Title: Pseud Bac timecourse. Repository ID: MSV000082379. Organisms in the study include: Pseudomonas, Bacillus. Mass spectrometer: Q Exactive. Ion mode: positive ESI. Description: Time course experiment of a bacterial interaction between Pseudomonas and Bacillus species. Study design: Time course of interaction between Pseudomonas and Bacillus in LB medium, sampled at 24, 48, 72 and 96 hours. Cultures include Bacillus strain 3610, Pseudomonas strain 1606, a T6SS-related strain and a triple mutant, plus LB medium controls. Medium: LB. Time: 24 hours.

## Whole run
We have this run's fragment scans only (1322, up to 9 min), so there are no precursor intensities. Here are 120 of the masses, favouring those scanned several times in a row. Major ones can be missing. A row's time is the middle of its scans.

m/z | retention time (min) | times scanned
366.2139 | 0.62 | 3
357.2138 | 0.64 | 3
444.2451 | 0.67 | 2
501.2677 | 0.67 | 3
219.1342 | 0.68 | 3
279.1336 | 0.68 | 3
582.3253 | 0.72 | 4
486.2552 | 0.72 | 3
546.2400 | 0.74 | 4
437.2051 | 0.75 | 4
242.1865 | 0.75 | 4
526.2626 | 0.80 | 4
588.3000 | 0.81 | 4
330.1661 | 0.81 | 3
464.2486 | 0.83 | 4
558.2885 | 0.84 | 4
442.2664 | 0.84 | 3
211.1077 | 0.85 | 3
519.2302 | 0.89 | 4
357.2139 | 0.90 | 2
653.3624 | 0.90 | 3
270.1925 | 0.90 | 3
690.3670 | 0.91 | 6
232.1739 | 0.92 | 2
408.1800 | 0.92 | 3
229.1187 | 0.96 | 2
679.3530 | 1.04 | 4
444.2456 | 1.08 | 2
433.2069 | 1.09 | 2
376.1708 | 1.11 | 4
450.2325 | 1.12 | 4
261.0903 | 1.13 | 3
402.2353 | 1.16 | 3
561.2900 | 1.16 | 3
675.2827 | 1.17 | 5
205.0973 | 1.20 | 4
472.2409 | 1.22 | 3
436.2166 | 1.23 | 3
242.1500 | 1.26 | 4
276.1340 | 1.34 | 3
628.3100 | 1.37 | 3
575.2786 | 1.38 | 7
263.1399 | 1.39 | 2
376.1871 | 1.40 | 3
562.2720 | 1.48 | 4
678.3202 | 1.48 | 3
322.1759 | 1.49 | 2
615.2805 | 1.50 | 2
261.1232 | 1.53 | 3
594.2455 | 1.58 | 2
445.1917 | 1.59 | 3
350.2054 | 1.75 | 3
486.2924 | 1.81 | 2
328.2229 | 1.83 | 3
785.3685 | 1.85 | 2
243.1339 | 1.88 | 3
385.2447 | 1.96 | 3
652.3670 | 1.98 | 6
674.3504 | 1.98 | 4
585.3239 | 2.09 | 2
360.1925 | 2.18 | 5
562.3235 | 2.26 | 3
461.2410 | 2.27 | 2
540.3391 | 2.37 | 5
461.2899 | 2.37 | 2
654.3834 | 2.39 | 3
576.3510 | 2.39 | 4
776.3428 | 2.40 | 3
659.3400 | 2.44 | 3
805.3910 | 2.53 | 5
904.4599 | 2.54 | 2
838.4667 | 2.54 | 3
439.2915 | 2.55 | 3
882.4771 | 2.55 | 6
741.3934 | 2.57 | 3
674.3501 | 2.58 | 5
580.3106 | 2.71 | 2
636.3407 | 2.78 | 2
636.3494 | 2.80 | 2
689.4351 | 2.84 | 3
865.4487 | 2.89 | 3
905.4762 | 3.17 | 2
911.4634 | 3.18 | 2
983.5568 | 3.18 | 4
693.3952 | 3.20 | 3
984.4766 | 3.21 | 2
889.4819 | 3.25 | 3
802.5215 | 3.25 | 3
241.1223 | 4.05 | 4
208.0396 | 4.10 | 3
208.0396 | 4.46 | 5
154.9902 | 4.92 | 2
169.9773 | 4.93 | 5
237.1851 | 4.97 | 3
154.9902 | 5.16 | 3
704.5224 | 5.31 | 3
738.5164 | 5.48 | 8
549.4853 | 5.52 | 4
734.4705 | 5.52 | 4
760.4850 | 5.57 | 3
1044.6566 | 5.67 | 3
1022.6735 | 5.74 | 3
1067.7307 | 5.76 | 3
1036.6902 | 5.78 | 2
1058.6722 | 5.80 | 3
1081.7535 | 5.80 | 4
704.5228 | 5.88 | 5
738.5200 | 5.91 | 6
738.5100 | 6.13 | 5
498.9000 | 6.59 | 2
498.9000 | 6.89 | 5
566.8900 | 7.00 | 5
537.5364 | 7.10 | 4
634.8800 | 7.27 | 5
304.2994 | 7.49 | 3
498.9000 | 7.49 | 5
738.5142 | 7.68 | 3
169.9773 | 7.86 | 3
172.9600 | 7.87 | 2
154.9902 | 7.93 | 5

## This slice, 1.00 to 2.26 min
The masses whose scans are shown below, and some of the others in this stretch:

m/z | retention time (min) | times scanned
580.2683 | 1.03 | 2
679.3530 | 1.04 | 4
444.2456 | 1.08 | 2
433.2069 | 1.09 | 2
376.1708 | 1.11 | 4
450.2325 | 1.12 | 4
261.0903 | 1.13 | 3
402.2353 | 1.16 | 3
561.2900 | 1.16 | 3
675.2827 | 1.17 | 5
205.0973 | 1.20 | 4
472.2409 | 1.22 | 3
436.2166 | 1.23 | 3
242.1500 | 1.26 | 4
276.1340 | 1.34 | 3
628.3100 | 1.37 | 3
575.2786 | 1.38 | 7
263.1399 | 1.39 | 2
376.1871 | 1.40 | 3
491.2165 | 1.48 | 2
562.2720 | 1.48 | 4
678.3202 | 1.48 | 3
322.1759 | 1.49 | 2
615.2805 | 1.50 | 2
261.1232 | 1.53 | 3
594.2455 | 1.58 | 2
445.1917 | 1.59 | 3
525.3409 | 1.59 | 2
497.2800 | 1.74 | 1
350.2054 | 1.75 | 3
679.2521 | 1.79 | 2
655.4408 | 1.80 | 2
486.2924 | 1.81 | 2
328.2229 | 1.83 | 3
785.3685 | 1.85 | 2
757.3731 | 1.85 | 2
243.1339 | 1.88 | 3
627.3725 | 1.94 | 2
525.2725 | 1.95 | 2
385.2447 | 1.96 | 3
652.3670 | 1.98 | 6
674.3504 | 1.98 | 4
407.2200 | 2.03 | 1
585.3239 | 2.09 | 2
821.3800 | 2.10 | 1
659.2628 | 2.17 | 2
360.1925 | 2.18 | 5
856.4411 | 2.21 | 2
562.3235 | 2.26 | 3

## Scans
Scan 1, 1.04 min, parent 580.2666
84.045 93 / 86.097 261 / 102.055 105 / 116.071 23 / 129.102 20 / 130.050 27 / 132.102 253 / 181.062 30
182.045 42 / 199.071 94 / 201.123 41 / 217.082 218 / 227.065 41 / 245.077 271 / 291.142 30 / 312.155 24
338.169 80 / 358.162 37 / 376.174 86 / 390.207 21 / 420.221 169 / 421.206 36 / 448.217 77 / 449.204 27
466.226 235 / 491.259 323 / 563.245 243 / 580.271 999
Fragments with one fitting formula: 132.102 C6H14NO2+, 130.050 C5H8NO3+, 129.102 C6H13N2O+, 116.071 C5H10NO2+, 102.055 C4H8NO2+, 86.097 C5H12N+, 84.045 C4H6NO+. Possible markers: 86.097 (leucine or isoleucine immonium), 84.045 (glutamate or glutamine fragment).

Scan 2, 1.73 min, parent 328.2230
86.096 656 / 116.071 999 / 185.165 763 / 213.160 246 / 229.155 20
Ion C16H30N3O4+, likely [M+H]+ of C16H29N3O4; structure open. Class: Carboxylic acids and derivatives.
Peak formulas, by exact mass: 213.160 = C11H21N2O2+ | 185.165 = C10H21N2O+ | 116.071 = C5H10NO2+ | 86.096 = C5H12N+
Possible structures for C16H29N3O4 [M+H]+ (probability): 29% Val-Leu-Pro, CC(C)CC(NC(=O)C(N)C(C)C)C(=O)N1CCCC1C(=O)O | 14% Val-Ile-Pro, CCC(C)C(NC(=O)C(N)C(C)C)C(=O)N1CCCC1C(=O)O | 6% Ile-Val-Pro, CCC(C)C(N)C(=O)NC(C(=O)N1CCCC1C(=O)O)C(C)C | 5% Leu-Val-Pro, CC(C)CC(N)C(=O)NC(C(=O)N1CCCC1C(=O)O)C(C)C | 46% not listed

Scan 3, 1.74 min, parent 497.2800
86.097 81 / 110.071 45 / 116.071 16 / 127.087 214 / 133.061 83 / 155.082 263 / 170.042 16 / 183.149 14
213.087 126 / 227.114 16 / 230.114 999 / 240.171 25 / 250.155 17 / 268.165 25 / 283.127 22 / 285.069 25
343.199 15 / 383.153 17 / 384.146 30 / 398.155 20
Fragments with one fitting formula: 155.082 C7H11N2O2+, 127.087 C6H11N2O+, 86.097 C5H12N+.

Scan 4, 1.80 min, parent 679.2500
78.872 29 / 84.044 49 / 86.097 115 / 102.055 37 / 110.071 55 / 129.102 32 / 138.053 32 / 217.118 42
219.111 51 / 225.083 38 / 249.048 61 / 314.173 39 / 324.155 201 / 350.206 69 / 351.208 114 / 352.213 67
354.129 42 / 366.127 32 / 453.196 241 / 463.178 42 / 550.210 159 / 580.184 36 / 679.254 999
Fragments with one fitting formula: 129.102 C6H13N2O+, 110.071 C5H8N3+, 102.055 C4H8NO2+, 86.097 C5H12N+, 84.044 C4H6NO+. Possible markers: 110.071 (histidine immonium), 86.097 (leucine or isoleucine immonium), 84.044 (glutamate or glutamine fragment). Candidate ion formulas, none certain: C27H43N4O14S+ 0.10.

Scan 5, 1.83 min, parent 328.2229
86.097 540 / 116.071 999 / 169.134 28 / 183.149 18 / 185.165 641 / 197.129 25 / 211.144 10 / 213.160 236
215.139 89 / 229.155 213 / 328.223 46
Ion C16H30N3O4+, likely [M+H]+ of C16H29N3O4; structure open. Class: Carboxylic acids and derivatives.
Peak formulas, by exact mass: 328.223 = C16H30N3O4+ precursor | 229.155 = C11H21N2O3+ (loss of C5H9NO) | 215.139 = C10H19N2O3+ | 213.160 = C11H21N2O2+ | 185.165 = C10H21N2O+ | 116.071 = C5H10NO2+ | 86.097 = C5H12N+
Possible structures for C16H29N3O4 [M+H]+ (probability): 10% Ile-Val-Pro, CCC(C)C(N)C(=O)NC(C(=O)N1CCCC1C(=O)O)C(C)C | 8% Val-Ile-Pro, CCC(C)C(NC(=O)C(N)C(C)C)C(=O)N1CCCC1C(=O)O | 6% Leu-Val-Pro, CC(C)CC(N)C(=O)NC(C(=O)N1CCCC1C(=O)O)C(C)C | 4% Val-Leu-Pro, CC(C)CC(NC(=O)C(N)C(C)C)C(=O)N1CCCC1C(=O)O | 72% not listed

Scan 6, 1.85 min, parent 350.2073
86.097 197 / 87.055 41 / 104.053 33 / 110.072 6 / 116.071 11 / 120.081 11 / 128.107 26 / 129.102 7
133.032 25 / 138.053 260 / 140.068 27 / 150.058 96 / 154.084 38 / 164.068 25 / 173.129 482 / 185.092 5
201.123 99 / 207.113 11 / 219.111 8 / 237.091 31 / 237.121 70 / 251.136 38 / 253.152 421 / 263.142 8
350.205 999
Comes out with scan 2, and the two masses fit one molecule, C16H29N3O4, as [M+H]+ there and [M+Na]+ here. That would make the ion C16H29N3NaO4+.
Peak formulas, by exact mass: 350.205 = C16H29N3NaO4+ precursor | 253.152 = C11H22N2NaO3+ (loss of C5H7NO) | 251.136 = C11H20N2NaO3+ (loss of C5H9NO) | 237.121 = C10H18N2NaO3+ | 201.123 = C9H17N2O3+ | 173.129 = C8H17N2O2+ | 164.068 = C7H11NNaO2+ | 154.084 = C6H13NNaO2+ | 140.068 = C5H11NNaO2+ | 138.053 = C5H9NNaO2+ | 128.107 = C7H14NO+ | 87.055 = C3H7N2O+ | 86.097 = C5H12N+

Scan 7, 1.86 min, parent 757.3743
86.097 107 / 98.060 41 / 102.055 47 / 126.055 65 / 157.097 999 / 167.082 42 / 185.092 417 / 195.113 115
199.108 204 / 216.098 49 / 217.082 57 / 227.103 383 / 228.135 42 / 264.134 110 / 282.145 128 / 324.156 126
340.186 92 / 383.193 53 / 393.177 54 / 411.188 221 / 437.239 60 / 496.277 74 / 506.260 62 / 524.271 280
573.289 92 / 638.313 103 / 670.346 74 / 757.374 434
Ion C32H53N8O13+, likely [M+H]+ of C32H52N8O13; structure open.
Peak formulas, by exact mass: 757.374 = C32H53N8O13+ precursor | 638.313 = C28H44N7O10+ | 340.186 = C16H26N3O5+ | 264.134 = C13H18N3O3+ | 228.135 = C10H18N3O3+ | 227.103 = C10H15N2O4+ | 217.082 = C8H13N2O5+ | 216.098 = C8H14N3O4+ | 199.108 = C9H15N2O3+ | 195.113 = C10H15N2O2+ | 185.092 = C8H13N2O3+ | 167.082 = C8H11N2O2+ | 157.097 = C7H13N2O2+ | 126.055 = C6H8NO2+ | 102.055 = C4H8NO2+ | 98.060 = C5H8NO+ | 86.097 = C5H12N+

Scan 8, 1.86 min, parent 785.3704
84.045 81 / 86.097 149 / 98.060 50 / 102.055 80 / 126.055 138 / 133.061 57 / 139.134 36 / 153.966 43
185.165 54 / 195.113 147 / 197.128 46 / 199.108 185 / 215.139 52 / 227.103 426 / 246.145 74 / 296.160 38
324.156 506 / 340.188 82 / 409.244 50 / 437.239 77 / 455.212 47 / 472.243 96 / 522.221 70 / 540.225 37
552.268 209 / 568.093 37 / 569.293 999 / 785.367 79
Ion C33H53N8O14+, likely [M+H]+ of C33H52N8O14; structure open.
Peak formulas, by exact mass: 785.367 = C33H53N8O14+ precursor | 472.243 = C25H34N3O6+ | 227.103 = C10H15N2O4+ | 215.139 = C10H19N2O3+ | 199.108 = C9H15N2O3+ | 197.128 = C10H17N2O2+ | 195.113 = C10H15N2O2+ | 185.165 = C10H21N2O+ | 133.061 = C4H9N2O3+ | 126.055 = C6H8NO2+ | 102.055 = C4H8NO2+ | 98.060 = C5H8NO+ | 86.097 = C5H12N+ | 84.045 = C4H6NO+

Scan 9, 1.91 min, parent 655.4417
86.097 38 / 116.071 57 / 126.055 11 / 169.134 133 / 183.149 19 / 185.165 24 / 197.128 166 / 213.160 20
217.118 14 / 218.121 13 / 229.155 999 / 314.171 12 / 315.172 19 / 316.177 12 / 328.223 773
Comes out with scan 2, and together they fit one molecule, C16H29N3O4, as [M+H]+ there and [2M+H]+ here. So this ion is probably C32H59N6O8+.
Peak formulas, by exact mass: 328.223 = C16H30N3O4+ | 229.155 = C11H21N2O3+ | 197.128 = C10H17N2O2+ | 169.134 = C9H17N2O+ | 116.071 = C5H10NO2+

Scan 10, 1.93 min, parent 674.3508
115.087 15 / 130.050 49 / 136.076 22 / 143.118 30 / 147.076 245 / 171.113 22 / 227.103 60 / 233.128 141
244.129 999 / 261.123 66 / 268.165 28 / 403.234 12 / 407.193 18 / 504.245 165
Ion C30H49N7NaO9+, likely [M+Na]+ of C30H49N7O9; structure open. This ion alone may not settle the call.
Peak formulas, by exact mass: 261.123 = C14H17N2O3+ | 233.128 = C13H17N2O2+ | 227.103 = C10H15N2O4+ | 147.076 = C5H11N2O3+ | 130.050 = C5H8NO3+

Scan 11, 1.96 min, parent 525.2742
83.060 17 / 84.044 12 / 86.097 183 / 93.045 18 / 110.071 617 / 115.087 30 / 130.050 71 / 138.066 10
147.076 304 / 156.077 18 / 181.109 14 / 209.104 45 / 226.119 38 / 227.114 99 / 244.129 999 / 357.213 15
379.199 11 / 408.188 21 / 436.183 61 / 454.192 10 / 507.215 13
Fragments with one fitting formula: 147.076 C5H11N2O3+, 130.050 C5H8NO3+, 110.071 C5H8N3+, 86.097 C5H12N+. Possible markers: 110.071 (histidine immonium), 86.097 (leucine or isoleucine immonium). Candidate ion formulas, none certain: C25H41N4O6S+ 0.20.

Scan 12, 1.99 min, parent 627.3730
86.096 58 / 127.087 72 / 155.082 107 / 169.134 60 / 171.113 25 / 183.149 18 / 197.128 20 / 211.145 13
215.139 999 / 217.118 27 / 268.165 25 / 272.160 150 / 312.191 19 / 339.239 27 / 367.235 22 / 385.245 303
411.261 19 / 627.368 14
Tentative composition C29H51N6O9+.
Peak formulas, by exact mass: 627.368 = C29H51N6O9+ precursor | 272.160 = C12H22N3O4+ | 215.139 = C10H19N2O3+ | 169.134 = C9H17N2O+ | 155.082 = C7H11N2O2+ | 127.087 = C6H11N2O+ | 86.096 = C5H12N+

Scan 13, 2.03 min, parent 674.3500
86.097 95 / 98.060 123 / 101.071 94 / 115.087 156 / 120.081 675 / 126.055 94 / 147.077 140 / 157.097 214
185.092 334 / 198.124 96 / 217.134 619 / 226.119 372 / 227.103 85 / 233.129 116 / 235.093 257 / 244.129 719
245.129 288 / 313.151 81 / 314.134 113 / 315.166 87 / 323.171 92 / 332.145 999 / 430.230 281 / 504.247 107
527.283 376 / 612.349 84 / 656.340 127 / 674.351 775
Ion C30H49N7NaO9+, likely [M+Na]+ of C30H49N7O9; structure open. This ion alone may not settle the call.
Peak formulas, by exact mass: 674.351 = C30H49N7NaO9+ precursor | 656.340 = C30H47N7NaO8+ (loss of H2O) | 612.349 = C29H47N7NaO6+ (loss of CH2O3) | 245.129 = C14H17N2O2+ | 235.093 = C8H15N2O6+ | 233.129 = C13H17N2O2+ | 226.119 = C10H16N3O3+ | 217.134 = C13H17N2O+ | 198.124 = C9H16N3O2+ | 185.092 = C8H13N2O3+ | 157.097 = C7H13N2O2+ | 147.077 = C5H11N2O3+ | 126.055 = C6H8NO2+ | 120.081 = C8H10N+ | 115.087 = C5H11N2O+ | 101.071 = C4H9N2O+ | 98.060 = C5H8NO+ | 86.097 = C5H12N+

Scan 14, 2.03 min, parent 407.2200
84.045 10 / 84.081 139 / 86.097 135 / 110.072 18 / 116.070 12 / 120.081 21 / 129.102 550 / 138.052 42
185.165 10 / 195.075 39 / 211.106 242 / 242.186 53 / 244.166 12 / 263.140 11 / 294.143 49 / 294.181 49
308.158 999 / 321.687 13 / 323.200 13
Fragments with one fitting formula: 129.102 C6H13N2O+, 86.097 C5H12N+, 84.081 C5H10N+.

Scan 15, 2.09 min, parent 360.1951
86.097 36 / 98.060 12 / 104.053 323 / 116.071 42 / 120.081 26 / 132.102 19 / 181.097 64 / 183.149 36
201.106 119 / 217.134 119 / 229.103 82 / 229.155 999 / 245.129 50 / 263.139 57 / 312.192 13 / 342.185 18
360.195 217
Tentatively Met-Pro-Ile, CCC(C)C(NC(=O)C1CCCN1C(=O)C(N)CCSC)C(=O)O or a related isomer (C16H29N3O4S, [M+H]+).
Peak formulas, by exact mass: 360.195 = C16H30N3O4S+ precursor | 263.139 = C14H19N2O3+ | 245.129 = C14H17N2O2+ | 229.155 = C11H21N2O3+ | 217.134 = C13H17N2O+ | 201.106 = C9H17N2OS+ | 181.097 = C9H13N2O2+ | 116.071 = C5H10NO2+ | 104.053 = C4H10NS+
Possible structures for C16H29N3O4S [M+H]+ (probability): 14% Met-Pro-Ile, CCC(C)C(NC(=O)C1CCCN1C(=O)C(N)CCSC)C(=O)O | 14% Met-Pro-Leu, CSCCC(N)C(=O)N1CCCC1C(=O)NC(CC(C)C)C(=O)O | 72% not listed

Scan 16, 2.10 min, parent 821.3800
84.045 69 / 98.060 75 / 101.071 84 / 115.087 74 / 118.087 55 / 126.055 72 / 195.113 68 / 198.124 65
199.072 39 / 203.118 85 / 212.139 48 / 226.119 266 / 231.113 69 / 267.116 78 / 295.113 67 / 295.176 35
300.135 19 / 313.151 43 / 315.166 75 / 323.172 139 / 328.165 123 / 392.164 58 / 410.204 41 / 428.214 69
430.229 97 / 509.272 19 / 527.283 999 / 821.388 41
Fragments with one fitting formula: 126.055 C6H8NO2+, 118.087 C5H12NO2+, 115.087 C5H11N2O+, 101.071 C4H9N2O+, 98.060 C5H8NO+, 84.045 C4H6NO+.

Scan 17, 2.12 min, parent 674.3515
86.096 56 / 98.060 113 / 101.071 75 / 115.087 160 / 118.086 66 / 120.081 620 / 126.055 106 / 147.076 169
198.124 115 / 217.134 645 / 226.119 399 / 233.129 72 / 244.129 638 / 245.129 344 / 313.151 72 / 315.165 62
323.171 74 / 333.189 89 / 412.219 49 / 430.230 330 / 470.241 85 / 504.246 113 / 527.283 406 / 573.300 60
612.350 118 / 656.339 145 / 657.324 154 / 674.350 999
[M+H]+ of C32H47N7O9; probably CC(C)C(NC(=O)C(CO)NC(=O)C(CCC(N)=O)NC(=O)C1CCCN1C(=O)C1CCCN1C(=O)C(N)Cc1ccccc1)C(=O)O or a near isomer. Class: Polypeptides.
Peak formulas, by exact mass: 674.350 = C32H48N7O9+ precursor | 657.324 = C32H45N6O9+ (loss of NH3) | 656.339 = C32H46N7O8+ (loss of H2O) | 612.350 = C31H46N7O6+ (loss of CH2O3) | 527.283 = C23H39N6O8+ | 504.246 = C24H34N5O7+ | 470.241 = C24H32N5O5+ | 430.230 = C18H32N5O7+ | 412.219 = C18H30N5O6+ | 333.189 = C12H25N6O5+ | 245.129 = C14H17N2O2+ | 244.129 = C10H18N3O4+ | 233.129 = C13H17N2O2+ | 226.119 = C10H16N3O3+ | 217.134 = C13H17N2O+ | 198.124 = C9H16N3O2+ | 147.076 = C5H11N2O3+ | 126.055 = C6H8NO2+ | 120.081 = C8H10N+ | 118.086 = C5H12NO2+ | 115.087 = C5H11N2O+ | 101.071 = C4H9N2O+ | 98.060 = C5H8NO+ | 86.096 = C5H12N+

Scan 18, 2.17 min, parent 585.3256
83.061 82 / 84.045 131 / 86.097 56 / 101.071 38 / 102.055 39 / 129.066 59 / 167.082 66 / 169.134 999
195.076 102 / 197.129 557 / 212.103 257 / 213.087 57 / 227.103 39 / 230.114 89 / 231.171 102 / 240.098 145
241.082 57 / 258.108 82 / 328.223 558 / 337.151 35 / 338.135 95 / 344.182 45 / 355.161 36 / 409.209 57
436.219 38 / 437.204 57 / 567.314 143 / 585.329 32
Tentatively CC(C)CC(NC(=O)C(NC(=O)C1CCCN1C(=O)C(CCC(=O)O)NC(=O)C(N)CCC(N)=O)C(C)C)C(=O)O or a related isomer (C26H44N6O9, [M+H]+). Class: Carboxylic acids and derivatives.
Peak formulas, by exact mass: 585.329 = C26H45N6O9+ precursor | 567.314 = C26H43N6O8+ (loss of H2O) | 437.204 = C20H29N4O7+ | 409.209 = C19H29N4O6+ | 344.182 = C15H26N3O6+ | 338.135 = C15H20N3O6+ | 328.223 = C16H30N3O4+ | 258.108 = C10H16N3O5+ | 241.082 = C10H13N2O5+ | 240.098 = C10H14N3O4+ | 231.171 = C11H23N2O3+ | 230.114 = C9H16N3O4+ | 213.087 = C9H13N2O4+ | 212.103 = C9H14N3O3+ | 197.129 = C10H17N2O2+ | 195.076 = C9H11N2O3+ | 169.134 = C9H17N2O+ | 167.082 = C8H11N2O2+ | 129.066 = C5H9N2O2+ | 86.097 = C5H12N+ | 84.045 = C4H6NO+ | 83.061 = C4H7N2+
Possible structures for C26H44N6O9 [M+H]+ (probability): 34% CC(C)CC(NC(=O)C(NC(=O)C1CCCN1C(=O)C(CCC(=O)O)NC(=O)C(N)CCC(N)=O)C(C)C)C(=O)O | 66% not listed

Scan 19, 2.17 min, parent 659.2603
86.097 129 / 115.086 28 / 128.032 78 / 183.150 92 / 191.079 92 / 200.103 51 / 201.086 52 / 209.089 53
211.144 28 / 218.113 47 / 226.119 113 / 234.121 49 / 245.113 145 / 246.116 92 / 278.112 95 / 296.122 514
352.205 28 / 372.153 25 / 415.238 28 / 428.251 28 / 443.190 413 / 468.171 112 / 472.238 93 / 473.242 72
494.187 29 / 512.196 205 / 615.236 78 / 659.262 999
Fragments with one fitting formula: 115.086 C5H11N2O+, 86.097 C5H12N+. Possible markers: 86.097 (leucine or isoleucine immonium).

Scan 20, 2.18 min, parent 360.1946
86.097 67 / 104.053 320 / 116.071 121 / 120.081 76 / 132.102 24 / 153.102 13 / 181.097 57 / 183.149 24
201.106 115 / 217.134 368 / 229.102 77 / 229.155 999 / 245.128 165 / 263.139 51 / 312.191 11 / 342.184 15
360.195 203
Ion C16H30N3O4S+, likely [M+H]+ of C16H29N3O4S; structure open.
Peak formulas, by exact mass: 360.195 = C16H30N3O4S+ precursor | 263.139 = C14H19N2O3+ | 245.128 = C14H17N2O2+ | 229.155 = C11H21N2O3+ | 217.134 = C13H17N2O+ | 201.106 = C9H17N2OS+ | 181.097 = C9H13N2O2+ | 120.081 = C8H10N+ | 116.071 = C5H10NO2+ | 104.053 = C4H10NS+ | 86.097 = C5H12N+
Possible structures for C16H29N3O4S [M+H]+ (probability): 26% Met-Pro-Ile, CCC(C)C(NC(=O)C1CCCN1C(=O)C(N)CCSC)C(=O)O | 21% Met-Pro-Leu, CSCCC(N)C(=O)N1CCCC1C(=O)NC(CC(C)C)C(=O)O | 53% not listed

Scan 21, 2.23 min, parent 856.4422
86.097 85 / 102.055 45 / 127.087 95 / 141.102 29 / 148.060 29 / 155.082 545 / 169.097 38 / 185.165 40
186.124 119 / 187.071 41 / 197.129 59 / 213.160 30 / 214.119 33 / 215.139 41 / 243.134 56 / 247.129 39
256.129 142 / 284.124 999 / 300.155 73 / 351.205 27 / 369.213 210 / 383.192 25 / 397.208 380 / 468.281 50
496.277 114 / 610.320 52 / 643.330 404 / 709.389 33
Ion C37H62N9O14+, likely [M+H]+ of C37H61N9O14; structure open. Class: Carboxylic acids and derivatives.
Peak formulas, by exact mass: 300.155 = C13H22N3O5+ | 284.124 = C12H18N3O5+ | 256.129 = C11H18N3O4+ | 243.134 = C11H19N2O4+ | 215.139 = C10H19N2O3+ | 197.129 = C10H17N2O2+ | 187.071 = C7H11N2O4+ | 186.124 = C8H16N3O2+ | 185.165 = C10H21N2O+ | 155.082 = C7H11N2O2+ | 127.087 = C6H11N2O+ | 102.055 = C4H8NO2+ | 86.097 = C5H12N+

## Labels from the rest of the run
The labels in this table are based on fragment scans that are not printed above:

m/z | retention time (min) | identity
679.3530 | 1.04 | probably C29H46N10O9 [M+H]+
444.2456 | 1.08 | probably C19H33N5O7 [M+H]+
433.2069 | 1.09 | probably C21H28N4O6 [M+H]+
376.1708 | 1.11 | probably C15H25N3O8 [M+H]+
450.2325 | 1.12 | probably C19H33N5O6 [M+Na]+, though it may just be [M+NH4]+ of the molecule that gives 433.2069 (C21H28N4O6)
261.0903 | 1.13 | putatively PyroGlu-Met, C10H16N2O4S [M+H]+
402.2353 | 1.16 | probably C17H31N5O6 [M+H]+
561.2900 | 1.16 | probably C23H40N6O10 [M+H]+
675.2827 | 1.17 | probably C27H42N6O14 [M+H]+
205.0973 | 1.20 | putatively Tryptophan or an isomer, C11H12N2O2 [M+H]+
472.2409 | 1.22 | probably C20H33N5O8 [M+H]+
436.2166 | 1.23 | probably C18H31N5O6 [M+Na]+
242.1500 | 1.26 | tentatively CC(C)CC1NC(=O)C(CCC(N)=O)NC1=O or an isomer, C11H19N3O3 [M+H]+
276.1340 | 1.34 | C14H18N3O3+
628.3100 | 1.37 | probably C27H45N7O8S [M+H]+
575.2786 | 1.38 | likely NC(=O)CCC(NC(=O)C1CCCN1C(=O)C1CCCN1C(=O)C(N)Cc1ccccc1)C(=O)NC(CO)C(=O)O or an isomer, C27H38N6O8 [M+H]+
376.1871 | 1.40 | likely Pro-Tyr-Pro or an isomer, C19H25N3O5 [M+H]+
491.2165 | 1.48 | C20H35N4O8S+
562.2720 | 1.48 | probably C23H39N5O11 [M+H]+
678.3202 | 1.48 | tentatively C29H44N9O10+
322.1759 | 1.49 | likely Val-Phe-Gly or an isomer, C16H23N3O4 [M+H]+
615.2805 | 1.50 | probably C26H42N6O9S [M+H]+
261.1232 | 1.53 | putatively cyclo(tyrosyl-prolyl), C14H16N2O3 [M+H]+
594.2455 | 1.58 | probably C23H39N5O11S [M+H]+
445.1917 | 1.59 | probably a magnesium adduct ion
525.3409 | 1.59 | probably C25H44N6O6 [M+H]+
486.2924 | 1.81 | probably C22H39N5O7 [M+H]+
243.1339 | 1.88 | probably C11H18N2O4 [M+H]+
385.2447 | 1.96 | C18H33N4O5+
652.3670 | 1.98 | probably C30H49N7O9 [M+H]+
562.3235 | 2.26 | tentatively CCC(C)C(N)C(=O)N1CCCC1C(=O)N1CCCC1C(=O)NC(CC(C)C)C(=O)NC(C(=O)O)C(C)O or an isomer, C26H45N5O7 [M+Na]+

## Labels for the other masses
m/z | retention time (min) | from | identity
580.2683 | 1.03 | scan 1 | unassigned
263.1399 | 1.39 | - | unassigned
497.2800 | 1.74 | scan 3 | unassigned
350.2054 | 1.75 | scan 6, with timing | probably [M+Na]+ of the molecule that gives 328.2229 (C16H29N3O4)
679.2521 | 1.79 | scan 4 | unassigned
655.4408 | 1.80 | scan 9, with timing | probably [2M+H]+ of the molecule that gives 328.2229 (C16H29N3O4)
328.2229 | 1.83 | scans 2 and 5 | probably C16H29N3O4 [M+H]+
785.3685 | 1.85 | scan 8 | probably C33H52N8O14 [M+H]+
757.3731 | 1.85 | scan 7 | probably C32H52N8O13 [M+H]+
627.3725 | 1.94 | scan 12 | tentatively C29H51N6O9+
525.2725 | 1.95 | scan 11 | unassigned
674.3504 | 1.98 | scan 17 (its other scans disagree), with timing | likely CC(C)C(NC(=O)C(CO)NC(=O)C(CCC(N)=O)NC(=O)C1CCCN1C(=O)C1CCCN1C(=O)C(N)Cc1ccccc1)C(=O)O or an isomer, C32H47N7O9 [M+H]+, though it may just be [M+Na]+ of the molecule that gives 652.3670 (C30H49N7O9)
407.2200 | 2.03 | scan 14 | unassigned
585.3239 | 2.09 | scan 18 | tentatively CC(C)CC(NC(=O)C(NC(=O)C1CCCN1C(=O)C(CCC(=O)O)NC(=O)C(N)CCC(N)=O)C(C)C)C(=O)O or an isomer, C26H44N6O9 [M+H]+
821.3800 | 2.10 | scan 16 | unassigned
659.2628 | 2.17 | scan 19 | unassigned
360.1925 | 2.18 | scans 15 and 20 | tentatively Met-Pro-Ile or an isomer, C16H29N3O4S [M+H]+
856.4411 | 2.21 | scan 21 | probably C37H61N9O14 [M+H]+

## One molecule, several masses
- At 1.83 min, 3 masses probably come from one molecule, C16H29N3O4: 328.2229 [M+H]+, 350.2054 [M+Na]+ and 655.4408 [2M+H]+.